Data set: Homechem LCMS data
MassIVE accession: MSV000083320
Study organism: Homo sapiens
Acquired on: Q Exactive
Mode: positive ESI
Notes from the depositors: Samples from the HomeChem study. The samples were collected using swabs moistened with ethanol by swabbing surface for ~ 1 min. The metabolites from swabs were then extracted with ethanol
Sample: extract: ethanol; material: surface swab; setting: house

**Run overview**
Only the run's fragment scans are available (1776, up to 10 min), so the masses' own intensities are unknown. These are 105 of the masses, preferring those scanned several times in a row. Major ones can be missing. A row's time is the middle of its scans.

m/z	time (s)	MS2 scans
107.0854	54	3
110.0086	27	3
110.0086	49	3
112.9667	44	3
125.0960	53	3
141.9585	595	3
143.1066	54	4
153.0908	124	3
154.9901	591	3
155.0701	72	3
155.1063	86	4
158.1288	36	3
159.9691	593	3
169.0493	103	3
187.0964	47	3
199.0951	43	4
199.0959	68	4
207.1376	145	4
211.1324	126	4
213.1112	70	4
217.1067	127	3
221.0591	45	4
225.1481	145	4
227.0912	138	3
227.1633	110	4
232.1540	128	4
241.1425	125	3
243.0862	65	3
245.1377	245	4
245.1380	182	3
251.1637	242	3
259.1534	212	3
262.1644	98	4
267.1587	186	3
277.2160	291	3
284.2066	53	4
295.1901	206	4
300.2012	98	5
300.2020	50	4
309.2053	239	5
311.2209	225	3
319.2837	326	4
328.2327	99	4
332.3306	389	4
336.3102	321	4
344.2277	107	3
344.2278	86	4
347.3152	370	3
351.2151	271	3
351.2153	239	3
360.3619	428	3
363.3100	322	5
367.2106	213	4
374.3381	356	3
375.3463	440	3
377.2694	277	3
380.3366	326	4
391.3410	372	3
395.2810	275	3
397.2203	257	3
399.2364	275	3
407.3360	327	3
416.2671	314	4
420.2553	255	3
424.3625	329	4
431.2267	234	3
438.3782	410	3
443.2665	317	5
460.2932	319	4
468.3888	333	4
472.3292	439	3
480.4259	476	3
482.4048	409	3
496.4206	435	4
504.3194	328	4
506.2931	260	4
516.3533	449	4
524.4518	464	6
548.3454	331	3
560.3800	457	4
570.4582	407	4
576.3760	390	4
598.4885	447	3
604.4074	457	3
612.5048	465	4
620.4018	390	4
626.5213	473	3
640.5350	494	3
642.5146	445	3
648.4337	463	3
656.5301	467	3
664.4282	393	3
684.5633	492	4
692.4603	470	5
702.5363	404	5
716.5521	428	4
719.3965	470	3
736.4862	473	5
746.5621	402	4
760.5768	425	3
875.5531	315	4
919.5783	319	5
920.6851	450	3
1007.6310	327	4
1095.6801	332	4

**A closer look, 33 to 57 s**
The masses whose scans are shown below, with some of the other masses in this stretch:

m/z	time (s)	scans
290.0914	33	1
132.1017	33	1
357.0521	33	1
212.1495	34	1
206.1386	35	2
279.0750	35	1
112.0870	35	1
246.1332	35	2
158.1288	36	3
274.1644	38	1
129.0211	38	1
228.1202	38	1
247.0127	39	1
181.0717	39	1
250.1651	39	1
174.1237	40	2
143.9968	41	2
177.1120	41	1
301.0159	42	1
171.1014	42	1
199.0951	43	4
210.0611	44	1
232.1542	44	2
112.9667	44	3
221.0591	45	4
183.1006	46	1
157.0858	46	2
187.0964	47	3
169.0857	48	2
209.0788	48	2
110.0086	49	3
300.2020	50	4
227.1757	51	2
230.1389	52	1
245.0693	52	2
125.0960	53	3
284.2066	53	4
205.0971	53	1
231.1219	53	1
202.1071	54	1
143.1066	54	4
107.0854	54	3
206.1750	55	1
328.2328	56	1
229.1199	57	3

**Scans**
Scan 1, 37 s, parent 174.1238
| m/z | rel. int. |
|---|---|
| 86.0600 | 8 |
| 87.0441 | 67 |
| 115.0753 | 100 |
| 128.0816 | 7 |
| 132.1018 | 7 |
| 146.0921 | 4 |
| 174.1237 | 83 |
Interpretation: C7H16N3O2+; most likely C7H15N3O2 as [M+H]+. No structure assigned. Likely class: Carboxylic acids and derivatives.
Annotated peaks: 174.1237: C7H16N3O2+ precursor; 132.1018: C6H14NO2+ loss of CH2N2; 128.0816: C5H10N3O+ loss of C2H6O; 115.0753: C6H11O2+ loss of CH5N3; 87.0441: C4H7O2+ loss of C3H9N3; 86.0600: C4H8NO+ loss of C3H8N2O
Candidates for C7H15N3O2 [M+H]+, with the chance of each: ethyl 4-(diaminomethylideneamino)butanoate, CCOC(=O)CCCNC(=N)N (in silico): 17%; something else: 83%

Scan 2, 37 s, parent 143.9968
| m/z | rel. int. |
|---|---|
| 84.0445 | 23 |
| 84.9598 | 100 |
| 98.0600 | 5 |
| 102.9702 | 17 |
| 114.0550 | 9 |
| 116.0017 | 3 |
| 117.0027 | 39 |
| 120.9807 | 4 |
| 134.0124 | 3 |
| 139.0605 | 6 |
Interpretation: Likely calcium adduct ion: CaC4H5N2Na+. This scan alone may not settle the call.

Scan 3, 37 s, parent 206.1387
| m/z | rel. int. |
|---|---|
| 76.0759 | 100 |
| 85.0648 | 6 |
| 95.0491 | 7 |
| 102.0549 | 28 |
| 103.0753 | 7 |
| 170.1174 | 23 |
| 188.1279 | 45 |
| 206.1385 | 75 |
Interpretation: Dexpanthenol, C9H19NO4, [M+H]+, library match (level 2). SMILES CC(C)(CO)C(O)C(=O)NCCCO. Compound class: Lipids and lipid-like molecules > Fatty Acyls.
Annotated peaks: 206.1385: C9H20NO4+ precursor; 188.1279: C9H18NO3+ loss of H2O; 170.1174: C9H16NO2+ loss of 2 H2O; 103.0753: C5H11O2+ (*C(O)C(C)(C)CO); 102.0549: C4H8NO2+ (*C(=O)NCCCO); 95.0491: C6H7O+; 85.0648: C5H9O+ loss of C4H11NO3; 76.0759: C3H10NO+ loss of C6H10O3

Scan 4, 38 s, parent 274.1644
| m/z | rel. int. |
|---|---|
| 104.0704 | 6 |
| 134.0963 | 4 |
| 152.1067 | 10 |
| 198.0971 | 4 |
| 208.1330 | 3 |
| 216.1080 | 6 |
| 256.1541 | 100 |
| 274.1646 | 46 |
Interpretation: C13H24NO5+; most likely C13H23NO5 as [M+H]+. No structure assigned.
Annotated peaks: 274.1646: C13H24NO5+ precursor; 256.1541: C13H22NO4+ loss of H2O; 152.1067: C9H14NO+ loss of C4H10O4; 134.0963: C9H12N+; 104.0704: C4H10NO2+ loss of C9H14O3

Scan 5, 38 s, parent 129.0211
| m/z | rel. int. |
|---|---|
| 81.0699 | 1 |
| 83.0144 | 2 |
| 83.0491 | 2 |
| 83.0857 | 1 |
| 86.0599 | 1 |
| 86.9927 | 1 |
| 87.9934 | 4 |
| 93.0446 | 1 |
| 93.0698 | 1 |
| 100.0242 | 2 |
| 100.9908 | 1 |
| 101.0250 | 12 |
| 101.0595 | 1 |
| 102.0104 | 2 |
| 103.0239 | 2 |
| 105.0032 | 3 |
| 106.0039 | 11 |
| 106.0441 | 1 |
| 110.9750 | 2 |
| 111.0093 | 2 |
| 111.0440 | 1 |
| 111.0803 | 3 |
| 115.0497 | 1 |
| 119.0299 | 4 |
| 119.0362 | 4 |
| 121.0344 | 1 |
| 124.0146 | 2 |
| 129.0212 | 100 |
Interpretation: Precursor loses HCN to 102.0104. Small ions: 93.0446 C5H5N2+.

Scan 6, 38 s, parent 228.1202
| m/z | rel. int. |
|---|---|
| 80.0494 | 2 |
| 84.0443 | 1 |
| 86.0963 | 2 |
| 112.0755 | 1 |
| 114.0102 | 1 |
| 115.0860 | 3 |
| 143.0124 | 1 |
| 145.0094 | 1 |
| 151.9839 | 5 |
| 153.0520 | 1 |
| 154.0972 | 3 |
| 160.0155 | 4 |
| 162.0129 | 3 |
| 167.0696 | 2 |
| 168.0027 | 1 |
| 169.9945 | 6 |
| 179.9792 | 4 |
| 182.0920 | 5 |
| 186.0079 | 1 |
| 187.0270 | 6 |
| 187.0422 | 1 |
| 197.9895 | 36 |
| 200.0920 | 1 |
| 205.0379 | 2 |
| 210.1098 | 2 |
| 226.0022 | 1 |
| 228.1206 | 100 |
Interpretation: Elutes with scan 3, and the two masses fit one molecule, C9H19NO4, as [M+H]+ there and [M+Na]+ here. So this ion is probably C9H19NNaO4+.

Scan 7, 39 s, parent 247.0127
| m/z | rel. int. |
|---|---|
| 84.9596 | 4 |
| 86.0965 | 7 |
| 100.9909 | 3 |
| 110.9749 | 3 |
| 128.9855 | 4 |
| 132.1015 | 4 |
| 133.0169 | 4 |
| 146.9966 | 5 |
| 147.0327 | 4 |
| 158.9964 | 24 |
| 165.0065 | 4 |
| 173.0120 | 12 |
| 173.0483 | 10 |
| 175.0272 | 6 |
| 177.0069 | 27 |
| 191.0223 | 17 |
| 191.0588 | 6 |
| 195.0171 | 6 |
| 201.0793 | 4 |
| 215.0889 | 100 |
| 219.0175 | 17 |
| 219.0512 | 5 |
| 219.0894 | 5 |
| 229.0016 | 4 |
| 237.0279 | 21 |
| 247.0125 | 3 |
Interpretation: Likely metal adduct ion.

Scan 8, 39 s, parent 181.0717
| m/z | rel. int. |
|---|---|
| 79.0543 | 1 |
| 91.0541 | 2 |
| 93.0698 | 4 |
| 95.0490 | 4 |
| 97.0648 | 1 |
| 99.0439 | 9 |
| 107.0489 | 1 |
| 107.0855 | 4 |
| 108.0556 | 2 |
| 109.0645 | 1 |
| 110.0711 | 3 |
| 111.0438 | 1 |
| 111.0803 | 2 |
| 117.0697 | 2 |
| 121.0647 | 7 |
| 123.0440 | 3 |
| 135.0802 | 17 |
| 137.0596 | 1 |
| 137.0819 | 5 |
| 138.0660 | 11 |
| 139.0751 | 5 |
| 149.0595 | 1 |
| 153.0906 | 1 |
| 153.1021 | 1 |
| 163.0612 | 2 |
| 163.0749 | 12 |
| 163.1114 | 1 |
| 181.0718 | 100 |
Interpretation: C7H9N4O2+; most likely C7H8N4O2 as [M+H]+. No structure assigned.

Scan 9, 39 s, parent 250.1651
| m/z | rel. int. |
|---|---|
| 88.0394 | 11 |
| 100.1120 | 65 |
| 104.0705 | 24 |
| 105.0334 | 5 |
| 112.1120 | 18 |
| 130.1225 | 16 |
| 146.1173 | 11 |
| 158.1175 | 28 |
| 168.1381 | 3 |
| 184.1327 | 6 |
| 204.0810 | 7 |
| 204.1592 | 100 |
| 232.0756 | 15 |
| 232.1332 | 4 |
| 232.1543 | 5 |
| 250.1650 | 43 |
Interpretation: C11H24NO5+; most likely C11H23NO5 as [M+H]+. No structure assigned. Likely class: Carboxylic acids and derivatives.
Annotated peaks: 250.1650: C11H24NO5+ precursor; 232.1543: C11H22NO4+ loss of H2O; 204.1592: C10H22NO3+ loss of CH2O2; 184.1327: C10H18NO2+; 158.1175: C8H16NO2+ loss of C3H8O3; 146.1173: C7H16NO2+ loss of C4H8O3; 130.1225: C7H16NO+ loss of C4H8O4; 112.1120: C7H14N+ loss of C4H10O5; 105.0334: C7H5O+; 104.0705: C4H10NO2+ loss of C7H14O3; 100.1120: C6H14N+ loss of C5H10O5; 88.0394: C3H6NO2+ loss of C8H18O3
Candidates for C11H23NO5 [M+H]+, with the chance of each: CCCCCC(NCC(O)C(O)CO)C(=O)O (in silico): 9%; CCCCCC(NC(CO)(CO)CO)C(=O)O (in silico): 3%; something else: 88%

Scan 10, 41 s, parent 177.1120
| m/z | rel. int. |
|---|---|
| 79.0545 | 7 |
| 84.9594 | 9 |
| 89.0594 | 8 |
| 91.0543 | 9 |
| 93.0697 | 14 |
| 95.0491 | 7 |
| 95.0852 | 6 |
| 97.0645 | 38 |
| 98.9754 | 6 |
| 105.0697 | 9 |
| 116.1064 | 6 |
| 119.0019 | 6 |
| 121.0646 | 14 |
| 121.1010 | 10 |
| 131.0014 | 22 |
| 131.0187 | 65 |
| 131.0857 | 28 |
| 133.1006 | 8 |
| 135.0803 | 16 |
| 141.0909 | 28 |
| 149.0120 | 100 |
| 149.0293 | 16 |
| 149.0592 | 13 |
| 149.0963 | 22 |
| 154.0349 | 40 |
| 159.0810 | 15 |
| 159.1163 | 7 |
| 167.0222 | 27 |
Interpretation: C8H17O4+; most likely C8H16O4 as [M+H]+. No structure assigned. Some main peaks are unassigned, so the spectrum may be mixed.

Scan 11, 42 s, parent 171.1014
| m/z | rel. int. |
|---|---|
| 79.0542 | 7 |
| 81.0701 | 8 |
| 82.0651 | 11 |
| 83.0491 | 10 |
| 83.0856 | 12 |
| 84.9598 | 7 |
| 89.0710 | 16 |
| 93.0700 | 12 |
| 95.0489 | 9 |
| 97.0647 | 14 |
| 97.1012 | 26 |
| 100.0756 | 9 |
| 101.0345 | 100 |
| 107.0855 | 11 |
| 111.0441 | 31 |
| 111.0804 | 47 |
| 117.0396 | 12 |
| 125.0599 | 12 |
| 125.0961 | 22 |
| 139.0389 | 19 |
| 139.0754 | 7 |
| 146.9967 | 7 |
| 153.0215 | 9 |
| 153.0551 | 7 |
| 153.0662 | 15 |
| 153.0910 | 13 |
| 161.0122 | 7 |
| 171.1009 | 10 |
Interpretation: C9H15O3+; most likely C9H14O3 as [M+H]+. No structure assigned.
Annotated peaks: 171.1009: C9H15O3+ precursor; 153.0910: C9H13O2+ loss of H2O; 139.0754: C8H11O2+ loss of CH4O; 125.0961: C8H13O+ loss of CH2O2; 125.0599: C7H9O2+ loss of C2H6O; 111.0804: C7H11O+ loss of C2H4O2; 111.0441: C6H7O2+ loss of C3H8O; 107.0855: C8H11+ loss of CH2O2 + H2O; 97.1012: C7H13+ loss of C2H2O3; 97.0647: C6H9O+ loss of C3H6O2; 95.0489: C6H7O+ loss of C3H8O2; 93.0700: C7H9+ loss of C2H6O3; 83.0856: C6H11+ loss of C3H4O3; 83.0491: C5H7O+ loss of C4H8O2; 81.0701: C6H9+ loss of C3H6O3; 79.0542: C6H7+ loss of C3H8O3
Candidates for C9H14O3 [M+H]+, with the chance of each: 4-hydroxybut-2-enyl 2-methylbut-2-enoate, CC=C(C)C(=O)OCC=CCO: 15%; 4-hydroxybut-2-enyl 3-methylbut-2-enoate, CC(C)=CC(=O)OCC=CCO: 6%; something else: 79%

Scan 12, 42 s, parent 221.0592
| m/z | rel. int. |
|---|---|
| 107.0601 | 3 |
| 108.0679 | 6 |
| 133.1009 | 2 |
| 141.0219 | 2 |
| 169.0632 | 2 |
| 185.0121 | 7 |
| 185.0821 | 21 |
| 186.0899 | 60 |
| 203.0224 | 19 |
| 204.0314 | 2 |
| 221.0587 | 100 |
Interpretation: Best ion formula, uncertain: C10H10ClN4+. This scan alone may not settle the call.
Annotated peaks: 221.0587: C10H10ClN4+ precursor; 186.0899: C10H10N4+•; 185.0821: C10H9N4+ loss of HCl; 107.0601: C6H7N2+ loss of C4H3ClN2

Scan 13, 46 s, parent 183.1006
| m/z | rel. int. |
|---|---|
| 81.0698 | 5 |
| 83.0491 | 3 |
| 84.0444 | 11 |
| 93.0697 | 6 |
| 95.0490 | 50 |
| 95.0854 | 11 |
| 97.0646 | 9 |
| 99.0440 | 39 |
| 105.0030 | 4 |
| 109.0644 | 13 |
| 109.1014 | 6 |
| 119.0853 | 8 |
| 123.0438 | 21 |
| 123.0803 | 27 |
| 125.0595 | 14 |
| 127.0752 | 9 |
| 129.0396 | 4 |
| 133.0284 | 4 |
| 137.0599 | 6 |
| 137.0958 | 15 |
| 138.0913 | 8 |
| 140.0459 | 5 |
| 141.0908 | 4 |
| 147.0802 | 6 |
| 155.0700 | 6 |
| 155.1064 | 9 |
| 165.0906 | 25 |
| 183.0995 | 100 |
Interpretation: Precursor loses H2O to 165.0906, CO to 155.1064, CH2O2 to 137.0958, C2H4O2 to 123.0803. Small ions: 155.1064 C9H15O2+, 155.0700 C8H11O3+, 141.0908 C8H13O2+, 138.0913 C8H12NO+, 137.0958 C9H13O+, 137.0599 C8H9O2+, 127.0752 C7H11O2+, 125.0595 C7H9O2+, 123.0803 C8H11O+, 123.0438 C7H7O2+, 119.0853 C9H11+, 109.1014 C8H13+, 109.0644 C7H9O+, 99.0440 C5H7O2+, 97.0646 C6H9O+, 95.0854 C7H11+, 95.0490 C6H7O+, 93.0697 C7H9+, 83.0491 C5H7O+, 81.0698 C6H9+.

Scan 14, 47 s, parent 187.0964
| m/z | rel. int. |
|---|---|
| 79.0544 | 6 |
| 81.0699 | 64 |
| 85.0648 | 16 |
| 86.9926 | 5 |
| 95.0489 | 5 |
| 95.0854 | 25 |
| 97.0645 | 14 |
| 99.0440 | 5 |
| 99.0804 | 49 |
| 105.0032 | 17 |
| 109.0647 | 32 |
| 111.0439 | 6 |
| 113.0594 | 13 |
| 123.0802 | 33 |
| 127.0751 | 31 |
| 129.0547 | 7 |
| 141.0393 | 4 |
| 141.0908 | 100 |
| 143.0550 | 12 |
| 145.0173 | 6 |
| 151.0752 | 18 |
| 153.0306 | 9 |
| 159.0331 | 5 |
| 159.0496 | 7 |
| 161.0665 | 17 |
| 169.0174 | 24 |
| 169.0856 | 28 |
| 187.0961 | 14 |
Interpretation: C9H15O4+; most likely C9H14O4 as [M+H]+. No structure assigned.
Annotated peaks: 187.0961: C9H15O4+ precursor; 169.0856: C9H13O3+ loss of H2O; 151.0752: C9H11O2+ loss of 2 H2O; 141.0908: C8H13O2+ loss of CH2O2; 129.0547: C6H9O3+ loss of C3H6O; 127.0751: C7H11O2+ loss of C2H4O2; 123.0802: C8H11O+ loss of CH2O2 + H2O; 113.0594: C6H9O2+ loss of C3H6O2; 111.0439: C6H7O2+ loss of C3H8O2; 109.0647: C7H9O+ loss of C2H6O3; 99.0804: C6H11O+ loss of C3H4O3; 99.0440: C5H7O2+ loss of C4H8O2; 97.0645: C6H9O+ loss of C3H6O3; 95.0854: C7H11+ loss of C2H4O4; 95.0489: C6H7O+ loss of C3H8O3; 85.0648: C5H9O+ loss of C4H6O3; 81.0699: C6H9+ loss of C3H6O4; 79.0544: C6H7+ loss of C3H8O4

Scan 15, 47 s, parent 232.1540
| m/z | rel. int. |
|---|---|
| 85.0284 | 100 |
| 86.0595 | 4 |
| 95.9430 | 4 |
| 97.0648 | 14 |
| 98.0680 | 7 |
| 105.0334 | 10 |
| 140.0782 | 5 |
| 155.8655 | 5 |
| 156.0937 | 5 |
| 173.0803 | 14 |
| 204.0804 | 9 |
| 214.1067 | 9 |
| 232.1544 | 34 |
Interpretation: Composition C11H22NO4+; not identified further.
Annotated peaks: 232.1544: C11H22NO4+ precursor; 173.0803: C8H13O4+ loss of C3H9N; 105.0334: C7H5O+; 97.0648: C6H9O+ loss of C5H13NO3; 85.0284: C4H5O2+ loss of C7H17NO2

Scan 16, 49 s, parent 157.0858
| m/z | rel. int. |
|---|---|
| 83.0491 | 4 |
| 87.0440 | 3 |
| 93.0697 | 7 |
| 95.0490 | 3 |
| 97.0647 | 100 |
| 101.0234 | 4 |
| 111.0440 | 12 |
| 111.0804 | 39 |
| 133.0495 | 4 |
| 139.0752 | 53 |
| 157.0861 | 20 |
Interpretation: C8H13O3+; most likely C8H12O3 as [M+H]+. No structure assigned.
Annotated peaks: 157.0861: C8H13O3+ precursor; 139.0752: C8H11O2+ loss of H2O; 111.0804: C7H11O+ loss of CH2O2; 111.0440: C6H7O2+ loss of C2H6O; 97.0647: C6H9O+ loss of C2H4O2; 93.0697: C7H9+ loss of CH2O2 + H2O; 83.0491: C5H7O+ loss of C3H6O2
Candidates for C8H12O3 [M+H]+, with the chance of each: 6-(2-oxopropyl)oxan-2-one, CC(=O)CC1CCCC(=O)O1: 14%; 5-butanoyloxolan-2-one, CCCC(=O)C1CCC(=O)O1: 8%; 3-(3-oxobutyl)oxolan-2-one, CC(=O)CCC1CCOC1=O: 4%; something else: 74%

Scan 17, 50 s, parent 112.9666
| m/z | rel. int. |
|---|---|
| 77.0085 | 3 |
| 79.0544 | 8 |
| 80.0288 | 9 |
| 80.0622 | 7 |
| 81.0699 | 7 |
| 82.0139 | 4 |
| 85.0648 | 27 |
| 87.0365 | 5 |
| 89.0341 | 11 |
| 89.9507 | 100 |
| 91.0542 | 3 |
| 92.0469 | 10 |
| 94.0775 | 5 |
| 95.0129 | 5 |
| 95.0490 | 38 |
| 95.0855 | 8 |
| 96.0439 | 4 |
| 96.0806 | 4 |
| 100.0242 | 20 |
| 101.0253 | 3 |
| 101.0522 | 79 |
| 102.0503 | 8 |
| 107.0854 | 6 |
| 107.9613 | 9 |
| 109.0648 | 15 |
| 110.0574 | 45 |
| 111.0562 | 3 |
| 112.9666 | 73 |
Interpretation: Not annotated.

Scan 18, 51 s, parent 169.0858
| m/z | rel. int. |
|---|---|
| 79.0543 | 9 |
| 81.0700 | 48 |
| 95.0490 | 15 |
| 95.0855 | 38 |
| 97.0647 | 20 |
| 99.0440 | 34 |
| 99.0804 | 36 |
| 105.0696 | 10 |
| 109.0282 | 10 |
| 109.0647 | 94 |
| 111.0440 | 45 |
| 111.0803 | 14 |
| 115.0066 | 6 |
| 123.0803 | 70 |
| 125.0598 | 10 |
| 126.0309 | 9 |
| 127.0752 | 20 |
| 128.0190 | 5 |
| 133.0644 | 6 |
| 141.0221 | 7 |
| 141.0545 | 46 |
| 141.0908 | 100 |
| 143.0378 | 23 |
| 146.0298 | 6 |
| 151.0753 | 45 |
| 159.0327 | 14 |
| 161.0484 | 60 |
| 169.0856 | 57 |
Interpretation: Elutes with scan 14, and together they fit one molecule, C9H14O4, as [M+H]+ there and [M+H-H2O]+ here. That would make the ion C9H13O3+.
Annotated peaks: 169.0856: C9H13O3+ precursor; 151.0753: C9H11O2+ loss of H2O; 141.0908: C8H13O2+ loss of CO; 141.0545: C7H9O3+ loss of C2H4; 133.0644: C9H9O+ loss of 2 H2O; 127.0752: C7H11O2+ loss of C2H2O; 125.0598: C7H9O2+ loss of C2H4O; 123.0803: C8H11O+ loss of CH2O2; 111.0803: C7H11O+ loss of C2H2O2; 111.0440: C6H7O2+ loss of C3H6O; 109.0647: C7H9O+ loss of C2H4O2; 109.0282: C6H5O2+ loss of C3H8O; 105.0696: C8H9+ loss of CH2O2 + H2O; 99.0804: C6H11O+ loss of C3H2O2; 99.0440: C5H7O2+ loss of C4H6O; 97.0647: C6H9O+ loss of C3H4O2; 95.0855: C7H11+ loss of C2H2O3; 95.0490: C6H7O+ loss of C3H6O2; 81.0700: C6H9+ loss of C3H4O3; 79.0543: C6H7+ loss of C3H6O3

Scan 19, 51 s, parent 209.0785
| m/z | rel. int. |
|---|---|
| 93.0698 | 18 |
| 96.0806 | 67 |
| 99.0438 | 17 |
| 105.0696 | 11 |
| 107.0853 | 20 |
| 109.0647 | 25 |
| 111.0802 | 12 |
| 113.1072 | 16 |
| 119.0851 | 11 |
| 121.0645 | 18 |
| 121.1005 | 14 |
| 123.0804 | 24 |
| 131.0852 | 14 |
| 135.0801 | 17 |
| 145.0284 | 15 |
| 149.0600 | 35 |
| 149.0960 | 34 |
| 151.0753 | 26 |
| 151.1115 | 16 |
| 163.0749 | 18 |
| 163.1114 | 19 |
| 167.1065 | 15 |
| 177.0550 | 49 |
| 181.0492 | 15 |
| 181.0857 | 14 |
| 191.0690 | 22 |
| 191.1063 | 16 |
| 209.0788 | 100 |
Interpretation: Appears at about the same time as scan 14, and together they fit one molecule, C9H14O4, as [M+H]+ there and [M+Na]+ here. That would make the ion C9H14NaO4+.

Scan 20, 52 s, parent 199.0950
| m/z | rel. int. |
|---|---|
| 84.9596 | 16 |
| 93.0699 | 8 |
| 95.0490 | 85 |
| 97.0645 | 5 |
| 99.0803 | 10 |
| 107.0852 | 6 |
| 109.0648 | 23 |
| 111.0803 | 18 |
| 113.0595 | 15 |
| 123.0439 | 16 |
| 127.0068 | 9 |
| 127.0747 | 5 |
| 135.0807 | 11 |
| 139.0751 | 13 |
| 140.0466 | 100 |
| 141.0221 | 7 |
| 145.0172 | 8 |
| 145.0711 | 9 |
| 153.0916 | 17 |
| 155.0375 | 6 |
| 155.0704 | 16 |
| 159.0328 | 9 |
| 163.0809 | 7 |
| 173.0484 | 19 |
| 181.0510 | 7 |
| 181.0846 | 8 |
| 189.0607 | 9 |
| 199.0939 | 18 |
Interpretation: Small ions: 155.0704 C8H11O3+, 135.0807 C9H11O+, 123.0439 C7H7O2+, 113.0595 C6H9O2+, 111.0803 C7H11O+, 109.0648 C7H9O+, 107.0852 C8H11+, 99.0803 C6H11O+, 95.0490 C6H7O+, 93.0699 C7H9+.

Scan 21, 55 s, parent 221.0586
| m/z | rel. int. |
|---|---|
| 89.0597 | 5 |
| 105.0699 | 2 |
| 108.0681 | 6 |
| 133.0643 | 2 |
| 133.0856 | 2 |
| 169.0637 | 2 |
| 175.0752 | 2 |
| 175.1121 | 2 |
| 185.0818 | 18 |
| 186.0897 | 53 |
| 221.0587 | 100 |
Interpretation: C10H10ClN4+; most likely C10H9ClN4 as [M+H]+. No structure assigned.
Annotated peaks: 221.0587: C10H10ClN4+ precursor; 186.0897: C10H10N4+•; 185.0818: C10H9N4+ loss of HCl; 108.0681: C6H8N2+•
Candidates for C10H9ClN4 [M+H]+, with the chance of each: 4-N-(6-chloropyridazin-3-yl)benzene-1,4-diamine, Nc1ccc(Nc2ccc(Cl)nn2)cc1: 29%; 4-N-(5-chloropyrimidin-2-yl)benzene-1,4-diamine, Nc1ccc(Nc2ncc(Cl)cn2)cc1: 4%; Nc1ccc(Nc2nccc(Cl)n2)cc1 (in silico): 3%; something else: 64%

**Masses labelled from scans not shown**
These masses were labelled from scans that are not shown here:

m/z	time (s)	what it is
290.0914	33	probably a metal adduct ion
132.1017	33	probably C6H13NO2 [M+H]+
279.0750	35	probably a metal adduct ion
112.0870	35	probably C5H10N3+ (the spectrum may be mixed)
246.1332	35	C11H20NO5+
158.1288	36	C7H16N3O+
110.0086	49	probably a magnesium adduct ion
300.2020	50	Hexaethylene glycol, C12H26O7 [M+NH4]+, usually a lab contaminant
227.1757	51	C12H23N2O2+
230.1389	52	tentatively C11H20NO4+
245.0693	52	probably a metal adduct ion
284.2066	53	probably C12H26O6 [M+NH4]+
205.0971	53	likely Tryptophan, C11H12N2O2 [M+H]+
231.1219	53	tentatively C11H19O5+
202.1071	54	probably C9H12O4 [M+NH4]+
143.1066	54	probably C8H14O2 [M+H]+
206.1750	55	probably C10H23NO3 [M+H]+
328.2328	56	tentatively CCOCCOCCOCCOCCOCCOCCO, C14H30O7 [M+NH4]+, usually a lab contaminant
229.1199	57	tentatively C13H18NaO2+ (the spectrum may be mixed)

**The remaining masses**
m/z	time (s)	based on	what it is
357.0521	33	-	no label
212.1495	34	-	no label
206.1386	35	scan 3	putatively Dexpanthenol, C9H19NO4 [M+H]+
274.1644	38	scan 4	probably C13H23NO5 [M+H]+
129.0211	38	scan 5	no label
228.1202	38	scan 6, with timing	probably [M+Na]+ of the molecule that gives 206.1386 (putatively Dexpanthenol)
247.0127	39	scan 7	probably a metal adduct ion
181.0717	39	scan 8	probably C7H8N4O2 [M+H]+
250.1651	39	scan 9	probably C11H23NO5 [M+H]+
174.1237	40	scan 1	probably C7H15N3O2 [M+H]+
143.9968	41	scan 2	probably a calcium adduct ion
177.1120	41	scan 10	probably C8H16O4 [M+H]+ (the spectrum may be mixed)
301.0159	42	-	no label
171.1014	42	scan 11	probably C9H14O3 [M+H]+
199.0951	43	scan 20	no label
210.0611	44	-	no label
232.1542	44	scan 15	C11H22NO4+
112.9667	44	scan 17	no label
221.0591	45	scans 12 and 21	probably C10H9ClN4 [M+H]+
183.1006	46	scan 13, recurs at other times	no label (perhaps background, or a peak's tail)
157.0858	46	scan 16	probably C8H12O3 [M+H]+
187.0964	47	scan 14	probably C9H14O4 [M+H]+
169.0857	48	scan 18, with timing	probably [M+H-H2O]+ of the molecule that gives 187.0964 (C9H14O4)
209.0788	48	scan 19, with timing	probably [M+Na]+ of the molecule that gives 187.0964 (C9H14O4)
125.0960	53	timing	probably [M+H-H2O]+ of the molecule that gives 143.1066 (C8H14O2)
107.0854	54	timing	probably [M+H-2H2O]+ of the molecule that gives 143.1066 (C8H14O2)

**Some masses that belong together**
- At 35 s, 2 masses probably come from one molecule, putatively Dexpanthenol (C9H19NO4): 206.1386 [M+H]+ and 228.1202 [M+Na]+.
- At 47 s, 3 masses probably come from one molecule, C9H14O4: 187.0964 [M+H]+, 209.0788 [M+Na]+ and 169.0857 [M+H-H2O]+.
- At 54 s, 3 masses probably come from one molecule, C8H14O2: 143.1066 [M+H]+, 125.0960 [M+H-H2O]+ and 107.0854 [M+H-2H2O]+.